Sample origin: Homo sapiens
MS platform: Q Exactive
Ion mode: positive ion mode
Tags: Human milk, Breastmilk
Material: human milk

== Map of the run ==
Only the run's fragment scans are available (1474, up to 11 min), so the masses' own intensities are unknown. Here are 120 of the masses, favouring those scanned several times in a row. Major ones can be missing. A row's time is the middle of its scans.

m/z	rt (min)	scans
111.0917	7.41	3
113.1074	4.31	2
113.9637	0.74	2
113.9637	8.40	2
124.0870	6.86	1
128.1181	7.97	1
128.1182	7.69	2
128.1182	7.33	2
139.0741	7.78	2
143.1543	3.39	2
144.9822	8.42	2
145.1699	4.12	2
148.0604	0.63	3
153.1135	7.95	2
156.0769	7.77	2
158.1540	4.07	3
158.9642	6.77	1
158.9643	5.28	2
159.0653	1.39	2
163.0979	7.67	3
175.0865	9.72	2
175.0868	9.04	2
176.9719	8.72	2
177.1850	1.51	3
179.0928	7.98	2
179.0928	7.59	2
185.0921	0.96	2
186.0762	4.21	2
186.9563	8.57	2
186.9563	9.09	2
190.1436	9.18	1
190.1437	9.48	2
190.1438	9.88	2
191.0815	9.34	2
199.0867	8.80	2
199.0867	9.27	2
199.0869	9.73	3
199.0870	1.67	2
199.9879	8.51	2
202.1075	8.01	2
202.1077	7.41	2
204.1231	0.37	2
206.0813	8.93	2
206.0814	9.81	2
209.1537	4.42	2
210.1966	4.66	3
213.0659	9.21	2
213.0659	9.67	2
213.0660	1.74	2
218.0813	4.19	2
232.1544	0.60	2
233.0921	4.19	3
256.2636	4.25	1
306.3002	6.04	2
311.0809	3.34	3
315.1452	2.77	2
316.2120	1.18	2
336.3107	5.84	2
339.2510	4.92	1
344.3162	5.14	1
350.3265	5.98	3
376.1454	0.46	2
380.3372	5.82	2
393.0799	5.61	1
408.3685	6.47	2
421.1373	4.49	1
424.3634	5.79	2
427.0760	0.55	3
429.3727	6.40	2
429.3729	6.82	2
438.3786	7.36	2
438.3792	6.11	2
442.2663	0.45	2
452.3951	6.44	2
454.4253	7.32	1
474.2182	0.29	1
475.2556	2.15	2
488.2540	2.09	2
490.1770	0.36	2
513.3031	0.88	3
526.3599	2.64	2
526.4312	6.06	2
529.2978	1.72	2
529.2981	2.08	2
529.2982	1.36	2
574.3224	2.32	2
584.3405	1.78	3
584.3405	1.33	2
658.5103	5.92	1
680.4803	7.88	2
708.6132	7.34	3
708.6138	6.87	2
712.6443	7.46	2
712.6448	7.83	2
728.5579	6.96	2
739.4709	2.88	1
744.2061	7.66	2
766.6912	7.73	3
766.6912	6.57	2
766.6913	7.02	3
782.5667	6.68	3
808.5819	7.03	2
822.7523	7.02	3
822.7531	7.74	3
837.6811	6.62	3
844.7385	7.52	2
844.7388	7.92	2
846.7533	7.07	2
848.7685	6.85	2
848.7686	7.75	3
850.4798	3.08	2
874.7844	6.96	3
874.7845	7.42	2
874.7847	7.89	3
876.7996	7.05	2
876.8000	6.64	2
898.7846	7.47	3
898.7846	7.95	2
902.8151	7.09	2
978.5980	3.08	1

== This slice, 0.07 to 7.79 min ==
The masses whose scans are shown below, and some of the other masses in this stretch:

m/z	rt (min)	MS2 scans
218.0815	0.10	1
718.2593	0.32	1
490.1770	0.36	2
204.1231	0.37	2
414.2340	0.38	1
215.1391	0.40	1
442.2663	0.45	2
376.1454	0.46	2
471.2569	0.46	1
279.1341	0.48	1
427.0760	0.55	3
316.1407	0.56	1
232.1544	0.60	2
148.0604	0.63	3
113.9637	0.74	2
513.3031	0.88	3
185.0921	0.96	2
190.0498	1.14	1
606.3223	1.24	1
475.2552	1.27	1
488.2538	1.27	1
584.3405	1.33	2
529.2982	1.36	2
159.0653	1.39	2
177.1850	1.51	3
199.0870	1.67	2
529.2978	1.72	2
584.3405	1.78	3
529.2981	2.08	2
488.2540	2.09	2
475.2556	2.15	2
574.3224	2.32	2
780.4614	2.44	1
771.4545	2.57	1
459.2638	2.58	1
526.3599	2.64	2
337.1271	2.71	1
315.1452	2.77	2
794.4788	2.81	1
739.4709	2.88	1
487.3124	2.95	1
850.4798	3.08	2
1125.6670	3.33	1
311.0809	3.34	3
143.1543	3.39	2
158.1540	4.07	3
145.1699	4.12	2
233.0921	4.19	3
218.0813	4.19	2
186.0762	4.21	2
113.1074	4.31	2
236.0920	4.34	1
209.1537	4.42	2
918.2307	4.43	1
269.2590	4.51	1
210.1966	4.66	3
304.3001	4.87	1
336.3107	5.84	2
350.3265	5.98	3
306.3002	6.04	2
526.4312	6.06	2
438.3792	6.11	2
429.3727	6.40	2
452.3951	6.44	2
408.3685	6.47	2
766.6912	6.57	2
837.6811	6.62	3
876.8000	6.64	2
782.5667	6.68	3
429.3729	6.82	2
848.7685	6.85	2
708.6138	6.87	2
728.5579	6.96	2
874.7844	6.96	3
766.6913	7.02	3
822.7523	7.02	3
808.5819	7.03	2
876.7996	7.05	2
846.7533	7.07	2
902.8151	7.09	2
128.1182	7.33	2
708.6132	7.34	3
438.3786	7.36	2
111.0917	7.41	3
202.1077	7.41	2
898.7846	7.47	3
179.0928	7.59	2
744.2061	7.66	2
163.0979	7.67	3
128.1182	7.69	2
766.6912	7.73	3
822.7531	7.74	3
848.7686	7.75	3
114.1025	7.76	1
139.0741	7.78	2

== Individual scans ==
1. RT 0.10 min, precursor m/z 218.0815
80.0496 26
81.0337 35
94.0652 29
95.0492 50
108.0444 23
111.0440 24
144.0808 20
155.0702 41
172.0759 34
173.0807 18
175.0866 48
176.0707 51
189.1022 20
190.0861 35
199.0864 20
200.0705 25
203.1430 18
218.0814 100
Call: The ion is C12H12NO3+.
Peak assignments:
  218.0814: C12H12NO3+ precursor
  200.0705: C12H10NO2+
  190.0861: C11H12NO2+
  176.0707: C10H10NO2+
  172.0759: C11H10NO+
  144.0808: C10H10N+
  111.0440: C6H7O2+
  108.0444: C6H6NO+
  95.0492: C6H7O+
  94.0652: C6H8N+
  81.0337: C5H5O+
  80.0496: C5H6N+

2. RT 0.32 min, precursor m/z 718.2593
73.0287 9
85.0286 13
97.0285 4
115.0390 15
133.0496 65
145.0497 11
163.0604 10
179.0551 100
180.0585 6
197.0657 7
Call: By mass alone: 163.0604 C6H11O5+, 145.0497 C6H9O4+, 133.0496 C5H9O4+, 115.0390 C5H7O3+, 85.0286 C4H5O2+, 73.0287 C3H5O2+. No confident formula. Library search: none.

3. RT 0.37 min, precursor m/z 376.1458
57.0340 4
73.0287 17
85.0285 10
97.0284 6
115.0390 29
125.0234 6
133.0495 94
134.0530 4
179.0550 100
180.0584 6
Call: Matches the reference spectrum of Lactobionic acid. Formula C12H22O12, ion [M+NH4]+, structure C(O)C1OC(OC(C(O)CO)C(O)C(O)C(=O)O)C(O)C(O)C1O. Isomers are not excluded.
Peak assignments:
  179.0550: C6H11O6+
  133.0495: C5H9O4+
  125.0234: C6H5O3+
  115.0390: C5H7O3+
  97.0284: C5H5O2+
  85.0285: C4H5O2+
  73.0287: C3H5O2+
  57.0340: C3H5O+

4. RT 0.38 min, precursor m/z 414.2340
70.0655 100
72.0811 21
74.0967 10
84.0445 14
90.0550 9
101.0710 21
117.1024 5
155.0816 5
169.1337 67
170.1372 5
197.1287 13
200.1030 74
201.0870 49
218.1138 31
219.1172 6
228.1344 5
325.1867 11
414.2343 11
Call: Ion C18H32N5O6+, likely [M+H]+ of C18H31N5O6; structure open.
Candidates for C18H31N5O6 [M+H]+, with the chance of each:
  22% CC(NC(=O)C(CCC(N)=O)NC(=O)C(NC(=O)C1CCCN1)C(C)C)C(=O)O (in silico)
  78% not listed
Peak assignments:
  414.2343: C18H32N5O6+ precursor
  325.1867: C15H25N4O4+
  228.1344: C10H18N3O3+
  218.1138: C8H16N3O4+
  201.0870: C8H13N2O4+
  200.1030: C8H14N3O3+
  197.1287: C10H17N2O2+
  169.1337: C9H17N2O+
  155.0816: C7H11N2O2+
  117.1024: C5H13N2O+
  101.0710: C4H9N2O+
  90.0550: C3H8NO2+
  84.0445: C4H6NO+
  74.0967: C4H12N+
  72.0811: C4H10N+
  70.0655: C4H8N+

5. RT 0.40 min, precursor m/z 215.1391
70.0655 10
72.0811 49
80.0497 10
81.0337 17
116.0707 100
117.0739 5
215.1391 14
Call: Valylproline, C10H18N2O3, [M+H]+, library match (level 2). SMILES CC(C)C(N)C(=O)N1CCCC1C(=O)O.
Peak assignments:
  215.1391: C10H19N2O3+ precursor
  116.0707: C5H10NO2+
  72.0811: C4H10N+ valine immonium
  70.0655: C4H8N+ pyrrolinium (proline/pyrrolidine immonium)

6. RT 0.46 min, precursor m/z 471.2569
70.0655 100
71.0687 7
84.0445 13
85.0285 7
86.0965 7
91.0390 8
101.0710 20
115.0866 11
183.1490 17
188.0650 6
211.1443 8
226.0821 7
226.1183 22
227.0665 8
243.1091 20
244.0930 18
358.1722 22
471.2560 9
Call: Ion C20H35N6O7+, likely [M+H]+ of C20H34N6O7; structure open. Likely class: Polypeptides.
Peak assignments:
  471.2560: C20H35N6O7+ precursor
  358.1722: C14H24N5O6+
  244.0930: C9H14N3O5+
  243.1091: C9H15N4O4+
  227.0665: C9H11N2O5+
  226.1183: C10H16N3O3+
  226.0821: C9H12N3O4+
  211.1443: C11H19N2O2+
  183.1490: C10H19N2O+
  115.0866: C5H11N2O+
  101.0710: C4H9N2O+
  91.0390: C3H7O3+
  86.0965: C5H12N+
  85.0285: C4H5O2+
  84.0445: C4H6NO+
  70.0655: C4H8N+

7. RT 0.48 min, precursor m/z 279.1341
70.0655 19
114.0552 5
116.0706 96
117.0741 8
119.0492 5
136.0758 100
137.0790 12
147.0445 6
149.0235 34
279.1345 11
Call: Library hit: tyrosyl-proline; C14H18N2O4; [M+H]+; NC(Cc1ccc(O)cc1)C(=O)N1CCCC1C(=O)O.
Peak assignments:
  279.1345: C14H19N2O4+ precursor
  149.0235: C8H5O3+
  147.0445: C9H7O2+
  136.0758: C8H10NO+ tyrosine immonium
  119.0492: C8H7O+
  116.0706: C5H10NO2+
  114.0552: C5H8NO2+
  70.0655: C4H8N+ pyrrolinium (proline/pyrrolidine immonium)

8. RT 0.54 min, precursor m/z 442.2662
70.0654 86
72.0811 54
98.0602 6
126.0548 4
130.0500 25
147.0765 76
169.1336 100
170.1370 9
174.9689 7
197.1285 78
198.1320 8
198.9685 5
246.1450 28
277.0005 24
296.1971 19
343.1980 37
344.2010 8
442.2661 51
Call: Ion C20H36N5O6+, likely [M+H]+ of C20H35N5O6; structure open.
Candidates for C20H35N5O6 [M+H]+, with the chance of each:
  20% CC(C)C(N)C(=O)N1CCCC1C(=O)NC(C(=O)NC(CCC(N)=O)C(=O)O)C(C)C (in silico)
  80% not listed
Peak assignments:
  442.2661: C20H36N5O6+ precursor
  343.1980: C15H27N4O5+
  296.1971: C15H26N3O3+
  246.1450: C10H20N3O4+
  197.1285: C10H17N2O2+
  169.1336: C9H17N2O+
  147.0765: C5H11N2O3+
  130.0500: C5H8NO3+
  126.0548: C6H8NO2+
  98.0602: C5H8NO+
  72.0811: C4H10N+
  70.0654: C4H8N+

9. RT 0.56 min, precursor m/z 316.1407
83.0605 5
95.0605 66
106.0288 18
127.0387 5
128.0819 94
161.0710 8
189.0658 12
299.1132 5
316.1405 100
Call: Tentative composition C15H18N5O3+.
Peak assignments:
  316.1405: C15H18N5O3+ precursor
  299.1132: C15H15N4O3+
  189.0658: C10H9N2O2+
  161.0710: C9H9N2O+
  128.0819: C5H10N3O+
  127.0387: C6H7O3+
  106.0288: C6H4NO+
  95.0605: C5H7N2+
  83.0605: C4H7N2+

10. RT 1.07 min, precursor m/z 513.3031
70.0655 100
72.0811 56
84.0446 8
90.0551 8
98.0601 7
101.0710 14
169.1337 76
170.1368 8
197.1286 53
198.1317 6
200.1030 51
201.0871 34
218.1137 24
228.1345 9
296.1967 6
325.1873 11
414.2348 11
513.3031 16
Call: Ion C23H41N6O7+, likely [M+H]+ of C23H40N6O7; structure open.
Candidates for C23H40N6O7 [M+H]+, with the chance of each:
  18% CC(NC(=O)C(CCC(N)=O)NC(=O)C(NC(=O)C1CCCN1C(=O)C(N)C(C)C)C(C)C)C(=O)O (in silico)
  82% not listed
Peak assignments:
  513.3031: C23H41N6O7+ precursor
  414.2348: C18H32N5O6+
  325.1873: C15H25N4O4+
  296.1967: C15H26N3O3+
  228.1345: C10H18N3O3+
  218.1137: C8H16N3O4+
  201.0871: C8H13N2O4+
  200.1030: C8H14N3O3+
  197.1286: C10H17N2O2+
  169.1337: C9H17N2O+
  101.0710: C4H9N2O+
  98.0601: C5H8NO+
  90.0551: C3H8NO2+
  84.0446: C4H6NO+
  72.0811: C4H10N+
  70.0655: C4H8N+

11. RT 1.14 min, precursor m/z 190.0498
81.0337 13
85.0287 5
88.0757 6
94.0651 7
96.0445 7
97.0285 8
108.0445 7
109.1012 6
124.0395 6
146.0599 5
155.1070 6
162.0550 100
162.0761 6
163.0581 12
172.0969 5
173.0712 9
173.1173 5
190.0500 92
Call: Ion C10H8NO3+, likely [M+H]+ of C10H7NO3; structure open.
Candidates for C10H7NO3 [M+H]+, with the chance of each:
  26% Kynurenic acid, O=C(O)c1cc(=O)c2ccccc2[nH]1
  74% not listed
Peak assignments:
  190.0500: C10H8NO3+ precursor
  162.0550: C9H8NO2+
  146.0599: C9H8NO+
  124.0395: C6H6NO2+
  108.0445: C6H6NO+
  97.0285: C5H5O2+
  85.0287: C4H5O2+
  81.0337: C5H5O+

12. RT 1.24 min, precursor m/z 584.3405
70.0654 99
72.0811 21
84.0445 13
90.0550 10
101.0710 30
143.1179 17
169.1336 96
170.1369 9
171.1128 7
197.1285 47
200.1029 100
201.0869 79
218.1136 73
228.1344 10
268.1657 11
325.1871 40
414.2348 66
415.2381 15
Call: Ion C26H46N7O8+, likely [M+H]+ of C26H45N7O8; structure open.
Peak assignments:
  414.2348: C18H32N5O6+
  325.1871: C15H25N4O4+
  268.1657: C13H22N3O3+
  228.1344: C10H18N3O3+
  218.1136: C8H16N3O4+
  201.0869: C8H13N2O4+
  200.1029: C8H14N3O3+
  197.1285: C10H17N2O2+
  171.1128: C8H15N2O2+
  169.1336: C9H17N2O+
  143.1179: C7H15N2O+
  101.0710: C4H9N2O+
  90.0550: C3H8NO2+
  84.0445: C4H6NO+
  72.0811: C4H10N+
  70.0654: C4H8N+

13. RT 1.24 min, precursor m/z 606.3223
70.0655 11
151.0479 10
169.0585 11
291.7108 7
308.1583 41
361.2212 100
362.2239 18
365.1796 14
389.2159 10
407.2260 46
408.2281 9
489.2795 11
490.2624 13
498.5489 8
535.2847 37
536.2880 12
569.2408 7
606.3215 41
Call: Ion C26H45N7NaO8+, likely [M+Na]+ of C26H45N7O8; structure open. This ion alone may not settle the call.
Peak assignments:
  606.3215: C26H45N7NaO8+ precursor
  535.2847: C23H40N6NaO7+
  490.2624: C19H36N7O8+
  489.2795: C22H38N6NaO5+
  365.1796: C15H26N4NaO5+
  308.1583: C13H23N3NaO4+
  169.0585: C5H10N2NaO3+
  151.0479: C5H8N2NaO2+
  70.0655: C4H8N+

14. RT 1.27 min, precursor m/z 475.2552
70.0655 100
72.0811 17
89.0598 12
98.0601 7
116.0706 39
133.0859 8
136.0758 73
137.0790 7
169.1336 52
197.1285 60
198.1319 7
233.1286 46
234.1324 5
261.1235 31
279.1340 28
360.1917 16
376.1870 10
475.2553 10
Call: Ion C24H35N4O6+, likely [M+H]+ of C24H34N4O6; structure open. Likely class: Polypeptides.
Candidates for C24H34N4O6 [M+H]+, with the chance of each:
  22% CC(C)C(N)C(=O)N1CCCC1C(=O)NC(Cc1ccc(O)cc1)C(=O)N1CCCC1C(=O)O (in silico)
  78% not listed
Peak assignments:
  475.2553: C24H35N4O6+ precursor
  376.1870: C19H26N3O5+
  360.1917: C19H26N3O4+
  279.1340: C14H19N2O4+
  261.1235: C14H17N2O3+
  233.1286: C13H17N2O2+
  197.1285: C10H17N2O2+
  169.1336: C9H17N2O+
  136.0758: C8H10NO+
  116.0706: C5H10NO2+
  98.0601: C5H8NO+
  72.0811: C4H10N+
  70.0655: C4H8N+

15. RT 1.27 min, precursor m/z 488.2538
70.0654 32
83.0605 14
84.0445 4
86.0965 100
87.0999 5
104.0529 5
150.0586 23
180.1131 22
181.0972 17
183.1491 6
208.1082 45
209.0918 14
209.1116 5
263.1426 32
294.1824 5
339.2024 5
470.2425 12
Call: Ion C21H38N5O6S+, likely [M+H]+ of C21H37N5O6S; structure open. Likely class: Polypeptides.
Candidates for C21H37N5O6S [M+H]+, with the chance of each:
  15% CSCCC(NC(=O)C(CC(C)C)NC(=O)C1CCCN1C(=O)C(N)CCC(N)=O)C(=O)O (in silico)
  85% not listed
Peak assignments:
  470.2425: C21H36N5O5S+
  339.2024: C16H27N4O4+
  209.0918: C10H13N2O3+
  208.1082: C10H14N3O2+
  183.1491: C10H19N2O+
  181.0972: C9H13N2O2+
  180.1131: C9H14N3O+
  150.0586: C5H12NO2S+
  104.0529: C4H10NS+
  86.0965: C5H12N+
  84.0445: C4H6NO+
  83.0605: C4H7N2+
  70.0654: C4H8N+

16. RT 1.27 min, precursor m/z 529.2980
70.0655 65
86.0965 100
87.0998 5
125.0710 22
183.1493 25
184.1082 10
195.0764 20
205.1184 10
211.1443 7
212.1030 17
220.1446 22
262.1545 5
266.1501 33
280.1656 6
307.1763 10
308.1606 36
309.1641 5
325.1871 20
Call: Ion C23H41N6O8+, likely [M+H]+ of C23H40N6O8; structure open.
Candidates for C23H40N6O8 [M+H]+, with the chance of each:
  10% CCC(C)C(NC(=O)C1CCCN1C(=O)C(N)CC(N)=O)C(=O)NC(CO)C(=O)NC(C(=O)O)C(C)C (in silico)
  90% not listed
Peak assignments:
  325.1871: C15H25N4O4+
  308.1606: C15H22N3O4+
  307.1763: C15H23N4O3+
  280.1656: C14H22N3O3+
  266.1501: C13H20N3O3+
  262.1545: C14H20N3O2+
  220.1446: C12H18N3O+
  212.1030: C9H14N3O3+
  211.1443: C11H19N2O2+
  205.1184: C8H17N2O4+
  195.0764: C9H11N2O3+
  184.1082: C8H14N3O2+
  183.1493: C10H19N2O+
  125.0710: C6H9N2O+
  86.0965: C5H12N+
  70.0655: C4H8N+

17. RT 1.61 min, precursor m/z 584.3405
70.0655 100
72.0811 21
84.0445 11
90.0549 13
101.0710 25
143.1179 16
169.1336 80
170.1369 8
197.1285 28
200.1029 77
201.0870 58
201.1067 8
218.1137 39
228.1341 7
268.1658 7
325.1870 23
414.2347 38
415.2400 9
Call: Ion C26H46N7O8+, likely [M+H]+ of C26H45N7O8; structure open.
Peak assignments:
  414.2347: C18H32N5O6+
  325.1870: C15H25N4O4+
  268.1658: C13H22N3O3+
  228.1341: C10H18N3O3+
  218.1137: C8H16N3O4+
  201.0870: C8H13N2O4+
  200.1029: C8H14N3O3+
  197.1285: C10H17N2O2+
  169.1336: C9H17N2O+
  143.1179: C7H15N2O+
  101.0710: C4H9N2O+
  90.0549: C3H8NO2+
  84.0445: C4H6NO+
  72.0811: C4H10N+
  70.0655: C4H8N+

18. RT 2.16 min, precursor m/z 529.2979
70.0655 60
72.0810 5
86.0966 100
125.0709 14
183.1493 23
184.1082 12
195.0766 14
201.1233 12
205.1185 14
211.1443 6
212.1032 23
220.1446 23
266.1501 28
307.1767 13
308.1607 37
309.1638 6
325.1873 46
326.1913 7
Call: Ion C23H41N6O8+, likely [M+H]+ of C23H40N6O8; structure open.
Candidates for C23H40N6O8 [M+H]+, with the chance of each:
  10% CCC(C)C(NC(=O)C1CCCN1C(=O)C(N)CC(N)=O)C(=O)NC(CO)C(=O)NC(C(=O)O)C(C)C (in silico)
  90% not listed
Peak assignments:
  325.1873: C15H25N4O4+
  308.1607: C15H22N3O4+
  307.1767: C15H23N4O3+
  266.1501: C13H20N3O3+
  220.1446: C12H18N3O+
  212.1032: C9H14N3O3+
  211.1443: C11H19N2O2+
  205.1185: C8H17N2O4+
  201.1233: C9H17N2O3+
  195.0766: C9H11N2O3+
  184.1082: C8H14N3O2+
  183.1493: C10H19N2O+
  125.0709: C6H9N2O+
  86.0966: C5H12N+
  72.0810: C4H10N+
  70.0655: C4H8N+

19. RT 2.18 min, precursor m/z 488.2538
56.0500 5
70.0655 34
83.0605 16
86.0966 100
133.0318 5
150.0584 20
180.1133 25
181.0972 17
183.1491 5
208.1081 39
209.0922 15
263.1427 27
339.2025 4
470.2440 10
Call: Ion C21H38N5O6S+, likely [M+H]+ of C21H37N5O6S; structure open.
Candidates for C21H37N5O6S [M+H]+, with the chance of each:
  15% CSCCC(NC(=O)C(CC(C)C)NC(=O)C1CCCN1C(=O)C(N)CCC(N)=O)C(=O)O (in silico)
  85% not listed
Peak assignments:
  470.2440: C21H36N5O5S+
  339.2025: C16H27N4O4+
  209.0922: C10H13N2O3+
  208.1081: C10H14N3O2+
  183.1491: C10H19N2O+
  181.0972: C9H13N2O2+
  180.1133: C9H14N3O+
  150.0584: C5H12NO2S+
  133.0318: C5H9O2S+
  86.0966: C5H12N+
  83.0605: C4H7N2+
  70.0655: C4H8N+
  56.0500: C3H6N+

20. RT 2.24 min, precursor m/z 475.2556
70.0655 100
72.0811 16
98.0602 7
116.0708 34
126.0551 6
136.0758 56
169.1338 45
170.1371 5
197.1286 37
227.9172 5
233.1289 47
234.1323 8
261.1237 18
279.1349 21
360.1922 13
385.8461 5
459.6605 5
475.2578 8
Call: Ion C24H35N4O6+, likely [M+H]+ of C24H34N4O6; structure open.
Candidates for C24H34N4O6 [M+H]+, with the chance of each:
  22% CC(C)C(N)C(=O)N1CCCC1C(=O)NC(Cc1ccc(O)cc1)C(=O)N1CCCC1C(=O)O (in silico)
  78% not listed
Peak assignments:
  475.2578: C24H35N4O6+ precursor
  360.1922: C19H26N3O4+
  279.1349: C14H19N2O4+
  261.1237: C14H17N2O3+
  233.1289: C13H17N2O2+
  197.1286: C10H17N2O2+
  169.1338: C9H17N2O+
  136.0758: C8H10NO+
  126.0551: C6H8NO2+
  116.0708: C5H10NO2+
  98.0602: C5H8NO+
  72.0811: C4H10N+
  70.0655: C4H8N+

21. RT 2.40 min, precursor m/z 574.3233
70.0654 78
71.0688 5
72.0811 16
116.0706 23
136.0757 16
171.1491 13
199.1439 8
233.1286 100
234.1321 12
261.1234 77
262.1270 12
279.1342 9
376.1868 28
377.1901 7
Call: Ion C29H44N5O7+, likely [M+H]+ of C29H43N5O7; structure open.
Candidates for C29H43N5O7 [M+H]+, with the chance of each:
  16% CC(C)C(N)C(=O)NC(C(=O)N1CCCC1C(=O)NC(Cc1ccc(O)cc1)C(=O)N1CCCC1C(=O)O)C(C)C (in silico)
  84% not listed
Peak assignments:
  376.1868: C19H26N3O5+
  279.1342: C14H19N2O4+
  261.1234: C14H17N2O3+
  233.1286: C13H17N2O2+
  199.1439: C10H19N2O2+
  171.1491: C9H19N2O+
  136.0757: C8H10NO+
  116.0706: C5H10NO2+
  72.0811: C4H10N+
  70.0654: C4H8N+

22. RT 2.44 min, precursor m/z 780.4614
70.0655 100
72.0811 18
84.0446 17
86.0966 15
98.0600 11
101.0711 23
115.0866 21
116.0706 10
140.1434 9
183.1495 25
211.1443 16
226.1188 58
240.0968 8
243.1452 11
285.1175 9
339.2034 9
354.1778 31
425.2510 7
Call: Tentative composition C36H62N9O10+.
Peak assignments:
  425.2510: C19H33N6O5+
  285.1175: C10H21O9+
  243.1452: C10H19N4O3+
  226.1188: C10H16N3O3+
  211.1443: C11H19N2O2+
  183.1495: C10H19N2O+
  140.1434: C9H18N+
  116.0706: C5H10NO2+
  115.0866: C5H11N2O+
  101.0711: C4H9N2O+
  98.0600: C5H8NO+
  86.0966: C5H12N+
  84.0446: C4H6NO+
  72.0811: C4H10N+
  70.0655: C4H8N+

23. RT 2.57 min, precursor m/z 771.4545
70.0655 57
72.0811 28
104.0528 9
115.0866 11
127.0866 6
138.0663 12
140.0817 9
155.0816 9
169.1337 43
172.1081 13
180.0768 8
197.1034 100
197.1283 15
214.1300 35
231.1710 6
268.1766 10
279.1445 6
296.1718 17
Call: By mass alone: 172.1081 C7H14N3O2+, 169.1337 C9H17N2O+, 155.0816 C7H11N2O2+, 140.0817 C6H10N3O+, 138.0663 C6H8N3O+, 127.0866 C6H11N2O+, 115.0866 C5H11N2O+, 72.0811 C4H10N+, 70.0655 C4H8N+. Possible markers: 70.0655 (proline immonium). No confident formula. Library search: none.

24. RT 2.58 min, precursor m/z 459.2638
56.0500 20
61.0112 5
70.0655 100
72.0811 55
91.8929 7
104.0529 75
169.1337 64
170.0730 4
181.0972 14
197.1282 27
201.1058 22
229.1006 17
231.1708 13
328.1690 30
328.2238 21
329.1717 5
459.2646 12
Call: Ion C21H39N4O5S+, likely [M+H]+ of C21H38N4O5S; structure open. Likely class: Carboxylic acids and derivatives.
Peak assignments:
  459.2646: C21H39N4O5S+ precursor
  328.2238: C16H30N3O4+
  328.1690: C15H26N3O3S+
  231.1708: C11H23N2O3+
  201.1058: C9H17N2OS+
  197.1282: C10H17N2O2+
  181.0972: C9H13N2O2+
  169.1337: C9H17N2O+
  104.0529: C4H10NS+
  72.0811: C4H10N+
  70.0655: C4H8N+
  61.0112: C2H5S+
  56.0500: C3H6N+

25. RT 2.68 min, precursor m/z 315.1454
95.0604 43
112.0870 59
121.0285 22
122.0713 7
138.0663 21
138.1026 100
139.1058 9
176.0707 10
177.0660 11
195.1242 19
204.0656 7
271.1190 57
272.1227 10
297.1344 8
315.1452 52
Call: Ion C16H19N4O3+, likely [M+H]+ of C16H18N4O3; structure open.
Candidates, with the chance of each:
  41% CC1OC(c2ccccc2O)=NC1C(=O)NCCc1c[nH]cn1 as [M+H]+
  30% CC(O)C(NC(=O)c1ccccc1O)C(=O)NCCc1cnc[nH]1 as [M+H-H2O]+
  29% not listed
Peak assignments:
  315.1452: C16H19N4O3+ precursor
  297.1344: C16H17N4O2+
  271.1190: C14H15N4O2+
  204.0656: C11H10NO3+
  195.1242: C9H15N4O+
  177.0660: C9H9N2O2+
  176.0707: C10H10NO2+
  138.1026: C7H12N3+
  138.0663: C6H8N3O+
  122.0713: C6H8N3+
  121.0285: C7H5O2+
  112.0870: C5H10N3+
  95.0604: C5H7N2+

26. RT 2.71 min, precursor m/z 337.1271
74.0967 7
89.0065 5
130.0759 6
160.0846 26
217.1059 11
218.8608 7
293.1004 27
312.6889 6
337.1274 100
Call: Appears at about the same time as scan 25, and together they fit one molecule, C16H18N4O3, as [M+H]+ there and [M+Na]+ here. So this ion is probably C16H18N4NaO3+.
Peak assignments:
  337.1274: C16H18N4NaO3+ precursor
  293.1004: C14H14N4NaO2+
  217.1059: C9H14N4NaO+
  160.0846: C7H11N3Na+
  74.0967: C4H12N+

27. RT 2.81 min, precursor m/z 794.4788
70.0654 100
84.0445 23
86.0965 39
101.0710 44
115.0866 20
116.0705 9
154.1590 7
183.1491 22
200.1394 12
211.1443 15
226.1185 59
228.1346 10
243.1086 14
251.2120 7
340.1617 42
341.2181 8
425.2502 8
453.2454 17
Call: [M+H]+ of C37H63N9O10; a weak lead is CCC(C)C(NC(=O)C(CC(N)=O)NC(=O)C(CCC(N)=O)NC(=O)C1CCCN1C(=O)C(N)CC(C)C)C(=O)NC(CC(C)C)C(=O)N1CCCC1C(=O)O or something close to it.
Peak assignments:
  340.1617: C14H22N5O5+
  251.2120: C15H27N2O+
  243.1086: C9H15N4O4+
  228.1346: C10H18N3O3+
  226.1185: C10H16N3O3+
  211.1443: C11H19N2O2+
  200.1394: C9H18N3O2+
  183.1491: C10H19N2O+
  154.1590: C10H20N+
  116.0705: C5H10NO2+
  115.0866: C5H11N2O+
  101.0710: C4H9N2O+
  86.0965: C5H12N+
  84.0445: C4H6NO+
  70.0654: C4H8N+

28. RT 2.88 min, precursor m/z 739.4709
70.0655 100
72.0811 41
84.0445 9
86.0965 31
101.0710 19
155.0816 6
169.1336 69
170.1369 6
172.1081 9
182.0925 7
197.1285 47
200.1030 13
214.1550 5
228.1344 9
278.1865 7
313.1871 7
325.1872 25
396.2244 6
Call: Ion C35H63N8O9+, likely [M+H]+ of C35H62N8O9; structure open.
Peak assignments:
  396.2244: C18H30N5O5+
  325.1872: C15H25N4O4+
  313.1871: C14H25N4O4+
  278.1865: C15H24N3O2+
  228.1344: C10H18N3O3+
  214.1550: C10H20N3O2+
  200.1030: C8H14N3O3+
  197.1285: C10H17N2O2+
  182.0925: C8H12N3O2+
  172.1081: C7H14N3O2+
  169.1336: C9H17N2O+
  155.0816: C7H11N2O2+
  101.0710: C4H9N2O+
  86.0965: C5H12N+
  84.0445: C4H6NO+
  72.0811: C4H10N+
  70.0655: C4H8N+

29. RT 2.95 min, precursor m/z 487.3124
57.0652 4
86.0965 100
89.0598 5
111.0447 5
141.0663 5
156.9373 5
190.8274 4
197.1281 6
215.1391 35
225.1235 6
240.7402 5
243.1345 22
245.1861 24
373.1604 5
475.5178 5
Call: Ion C23H43N4O7+, likely [M+H]+ of C23H42N4O7; structure open.
Candidates for C23H42N4O7 [M+H]+, with the chance of each:
  6% CCC(C)C(N)C(=O)NC(CCC(=O)O)C(=O)NC(C(=O)NC(CC(C)C)C(=O)O)C(C)CC (in silico)
  5% CCC(C)C(N)C(=O)NC(CCC(=O)O)C(=O)NC(C(=O)NC(C(=O)O)C(C)CC)C(C)CC (in silico)
  89% not listed
Peak assignments:
  245.1861: C12H25N2O3+
  243.1345: C11H19N2O4+
  225.1235: C11H17N2O3+
  215.1391: C10H19N2O3+
  197.1281: C10H17N2O2+
  141.0663: C6H9N2O2+
  111.0447: C6H7O2+
  89.0598: C4H9O2+
  86.0965: C5H12N+

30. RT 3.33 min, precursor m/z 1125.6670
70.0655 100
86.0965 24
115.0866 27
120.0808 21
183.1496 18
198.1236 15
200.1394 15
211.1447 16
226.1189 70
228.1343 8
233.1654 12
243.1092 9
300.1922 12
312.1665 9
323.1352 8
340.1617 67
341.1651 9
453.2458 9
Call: By mass alone: 120.0808 C8H10N+, 115.0866 C5H11N2O+, 86.0965 C5H12N+, 70.0655 C4H8N+. Possible markers: 120.0808 (phenylalanine immonium), 86.0965 (leucine or isoleucine immonium), 70.0655 (proline immonium). No confident formula. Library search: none.

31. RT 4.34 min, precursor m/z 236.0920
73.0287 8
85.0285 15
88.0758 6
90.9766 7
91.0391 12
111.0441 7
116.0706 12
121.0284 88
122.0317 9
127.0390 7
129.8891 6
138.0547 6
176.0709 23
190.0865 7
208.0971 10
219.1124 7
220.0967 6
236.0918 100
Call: The ion is C12H14NO4+.
Peak assignments:
  236.0918: C12H14NO4+ precursor
  208.0971: C11H14NO3+
  190.0865: C11H12NO2+
  176.0709: C10H10NO2+
  138.0547: C7H8NO2+
  127.0390: C6H7O3+
  121.0284: C7H5O2+
  116.0706: C5H10NO2+
  111.0441: C6H7O2+
  91.0391: C3H7O3+
  88.0758: C4H10NO+
  85.0285: C4H5O2+
  73.0287: C3H5O2+

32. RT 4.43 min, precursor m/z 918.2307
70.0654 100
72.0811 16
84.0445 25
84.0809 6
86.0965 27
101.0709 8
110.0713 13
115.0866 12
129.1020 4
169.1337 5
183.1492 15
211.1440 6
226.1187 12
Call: By mass alone: 115.0866 C5H11N2O+, 110.0713 C5H8N3+, 101.0709 C4H9N2O+, 86.0965 C5H12N+, 84.0809 C5H10N+, 84.0445 C4H6NO+, 72.0811 C4H10N+, 70.0654 C4H8N+. Possible markers: 86.0965 (leucine or isoleucine immonium), 84.0445 (glutamate or glutamine fragment), 70.0654 (proline immonium). No confident formula. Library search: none.

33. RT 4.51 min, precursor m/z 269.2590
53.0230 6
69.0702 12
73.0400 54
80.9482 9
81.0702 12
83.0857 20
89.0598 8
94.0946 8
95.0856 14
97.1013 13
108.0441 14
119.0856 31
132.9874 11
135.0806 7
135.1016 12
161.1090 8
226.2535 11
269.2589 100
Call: The ion is C16H33N2O+.
Peak assignments:
  269.2589: C16H33N2O+ precursor
  226.2535: C15H32N+
  135.0806: C9H11O+
  119.0856: C9H11+
  97.1013: C7H13+
  95.0856: C7H11+
  83.0857: C6H11+
  81.0702: C6H9+
  73.0400: C2H5N2O+
  69.0702: C5H9+

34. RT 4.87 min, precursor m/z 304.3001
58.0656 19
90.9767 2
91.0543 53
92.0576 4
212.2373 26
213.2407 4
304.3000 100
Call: The ion is C21H38N+.
Peak assignments:
  304.3000: C21H38N+ precursor
  212.2373: C14H30N+
  91.0543: C7H7+
  58.0656: C3H8N+

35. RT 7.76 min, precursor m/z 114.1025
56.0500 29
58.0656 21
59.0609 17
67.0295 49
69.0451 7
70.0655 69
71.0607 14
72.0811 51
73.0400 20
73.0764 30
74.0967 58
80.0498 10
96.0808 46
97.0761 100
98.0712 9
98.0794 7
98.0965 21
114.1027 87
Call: The ion is C5H12N3+.
Peak assignments:
  114.1027: C5H12N3+ precursor
  98.0712: C4H8N3+
  97.0761: C5H9N2+
  74.0967: C4H12N+
  73.0764: C3H9N2+
  72.0811: C4H10N+
  71.0607: C3H7N2+
  70.0655: C4H8N+
  69.0451: C3H5N2+
  59.0609: C2H7N2+
  58.0656: C3H8N+
  56.0500: C3H6N+

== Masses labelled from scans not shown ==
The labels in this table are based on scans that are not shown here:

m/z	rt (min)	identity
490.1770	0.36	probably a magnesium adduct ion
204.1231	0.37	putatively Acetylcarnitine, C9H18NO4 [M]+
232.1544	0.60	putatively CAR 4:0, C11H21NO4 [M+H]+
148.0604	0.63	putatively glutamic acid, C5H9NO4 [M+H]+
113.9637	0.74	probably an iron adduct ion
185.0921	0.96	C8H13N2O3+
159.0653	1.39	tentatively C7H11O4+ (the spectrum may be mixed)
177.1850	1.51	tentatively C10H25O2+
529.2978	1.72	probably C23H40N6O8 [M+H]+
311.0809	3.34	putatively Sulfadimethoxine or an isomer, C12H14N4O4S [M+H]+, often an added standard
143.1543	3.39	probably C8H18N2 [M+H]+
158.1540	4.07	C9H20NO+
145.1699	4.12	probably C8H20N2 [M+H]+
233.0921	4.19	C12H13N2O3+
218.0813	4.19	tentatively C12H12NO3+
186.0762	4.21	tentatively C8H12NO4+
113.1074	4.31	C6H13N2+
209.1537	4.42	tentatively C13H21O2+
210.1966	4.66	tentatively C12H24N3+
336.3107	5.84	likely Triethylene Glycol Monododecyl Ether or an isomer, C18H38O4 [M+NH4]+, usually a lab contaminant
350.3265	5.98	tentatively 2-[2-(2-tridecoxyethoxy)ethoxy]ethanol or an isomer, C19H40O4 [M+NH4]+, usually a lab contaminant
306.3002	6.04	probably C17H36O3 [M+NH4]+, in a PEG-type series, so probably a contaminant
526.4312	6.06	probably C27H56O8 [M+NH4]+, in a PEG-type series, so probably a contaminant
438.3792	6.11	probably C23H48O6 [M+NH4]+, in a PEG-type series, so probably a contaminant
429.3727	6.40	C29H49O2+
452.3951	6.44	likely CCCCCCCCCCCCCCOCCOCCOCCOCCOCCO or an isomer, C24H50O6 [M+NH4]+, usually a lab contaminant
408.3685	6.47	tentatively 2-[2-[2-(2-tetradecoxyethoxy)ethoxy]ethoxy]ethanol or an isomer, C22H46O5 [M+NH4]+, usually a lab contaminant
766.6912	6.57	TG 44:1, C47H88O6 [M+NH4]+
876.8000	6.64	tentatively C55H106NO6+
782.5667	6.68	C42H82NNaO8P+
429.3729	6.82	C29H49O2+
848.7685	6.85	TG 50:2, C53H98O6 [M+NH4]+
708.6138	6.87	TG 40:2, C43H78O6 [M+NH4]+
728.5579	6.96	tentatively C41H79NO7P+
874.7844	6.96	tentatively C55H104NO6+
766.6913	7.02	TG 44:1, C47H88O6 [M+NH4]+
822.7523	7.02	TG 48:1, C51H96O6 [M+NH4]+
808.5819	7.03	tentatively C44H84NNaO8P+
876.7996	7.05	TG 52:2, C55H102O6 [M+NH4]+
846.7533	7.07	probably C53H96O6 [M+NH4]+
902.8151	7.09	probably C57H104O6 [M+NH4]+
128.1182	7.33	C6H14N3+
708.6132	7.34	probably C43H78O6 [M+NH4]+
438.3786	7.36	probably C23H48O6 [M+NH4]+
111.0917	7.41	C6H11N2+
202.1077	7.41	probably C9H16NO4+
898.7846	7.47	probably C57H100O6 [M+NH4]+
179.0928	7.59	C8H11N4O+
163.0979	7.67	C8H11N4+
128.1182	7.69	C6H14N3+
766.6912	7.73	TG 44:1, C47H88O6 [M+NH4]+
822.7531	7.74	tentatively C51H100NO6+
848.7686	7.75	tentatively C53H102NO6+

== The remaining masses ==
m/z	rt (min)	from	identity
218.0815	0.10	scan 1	C12H12NO3+
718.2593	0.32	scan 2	not assigned
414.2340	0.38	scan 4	probably C18H31N5O6 [M+H]+
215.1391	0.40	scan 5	putatively Valylproline, C10H18N2O3 [M+H]+
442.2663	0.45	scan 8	probably C20H35N5O6 [M+H]+
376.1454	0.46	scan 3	putatively Lactobionic acid or an isomer, C12H22O12 [M+NH4]+
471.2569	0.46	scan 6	probably C20H34N6O7 [M+H]+
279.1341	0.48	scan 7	putatively tyrosyl-proline, C14H18N2O4 [M+H]+
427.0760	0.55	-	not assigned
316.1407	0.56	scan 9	tentatively C15H18N5O3+
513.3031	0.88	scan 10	probably C23H40N6O7 [M+H]+
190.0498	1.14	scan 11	probably C10H7NO3 [M+H]+
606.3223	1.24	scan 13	probably C26H45N7O8 [M+Na]+
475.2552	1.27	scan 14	probably C24H34N4O6 [M+H]+
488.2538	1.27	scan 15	probably C21H37N5O6S [M+H]+
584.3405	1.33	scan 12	probably C26H45N7O8 [M+H]+
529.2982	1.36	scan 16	probably C23H40N6O8 [M+H]+
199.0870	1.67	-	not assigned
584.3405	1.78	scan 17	probably C26H45N7O8 [M+H]+
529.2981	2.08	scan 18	probably C23H40N6O8 [M+H]+
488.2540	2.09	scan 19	probably C21H37N5O6S [M+H]+
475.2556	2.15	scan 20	probably C24H34N4O6 [M+H]+
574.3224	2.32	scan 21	probably C29H43N5O7 [M+H]+
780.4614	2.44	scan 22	tentatively C36H62N9O10+
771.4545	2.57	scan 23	not assigned
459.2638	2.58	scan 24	probably C21H38N4O5S [M+H]+
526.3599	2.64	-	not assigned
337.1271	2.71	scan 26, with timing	probably [M+Na]+ of the molecule that gives 315.1452 (C16H18N4O3)
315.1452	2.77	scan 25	probably C16H18N4O3 [M+H]+
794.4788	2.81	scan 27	tentatively CCC(C)C(NC(=O)C(CC(N)=O)NC(=O)C(CCC(N)=O)NC(=O)C1CCCN1C(=O)C(N)CC(C)C)C(=O)NC(CC(C)C)C(=O)N1CCCC1C(=O)O or an isomer, C37H63N9O10 [M+H]+
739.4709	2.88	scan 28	probably C35H62N8O9 [M+H]+
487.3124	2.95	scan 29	probably C23H42N4O7 [M+H]+
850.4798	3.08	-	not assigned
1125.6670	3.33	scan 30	not assigned
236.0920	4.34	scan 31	C12H14NO4+
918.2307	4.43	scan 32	not assigned
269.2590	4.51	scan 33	C16H33N2O+
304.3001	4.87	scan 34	C21H38N+
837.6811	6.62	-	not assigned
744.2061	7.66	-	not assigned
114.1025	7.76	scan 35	C5H12N3+
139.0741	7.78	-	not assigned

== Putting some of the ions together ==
- At 2.77 min, 2 masses probably come from one molecule, C16H18N4O3: 315.1452 [M+H]+ and 337.1271 [M+Na]+.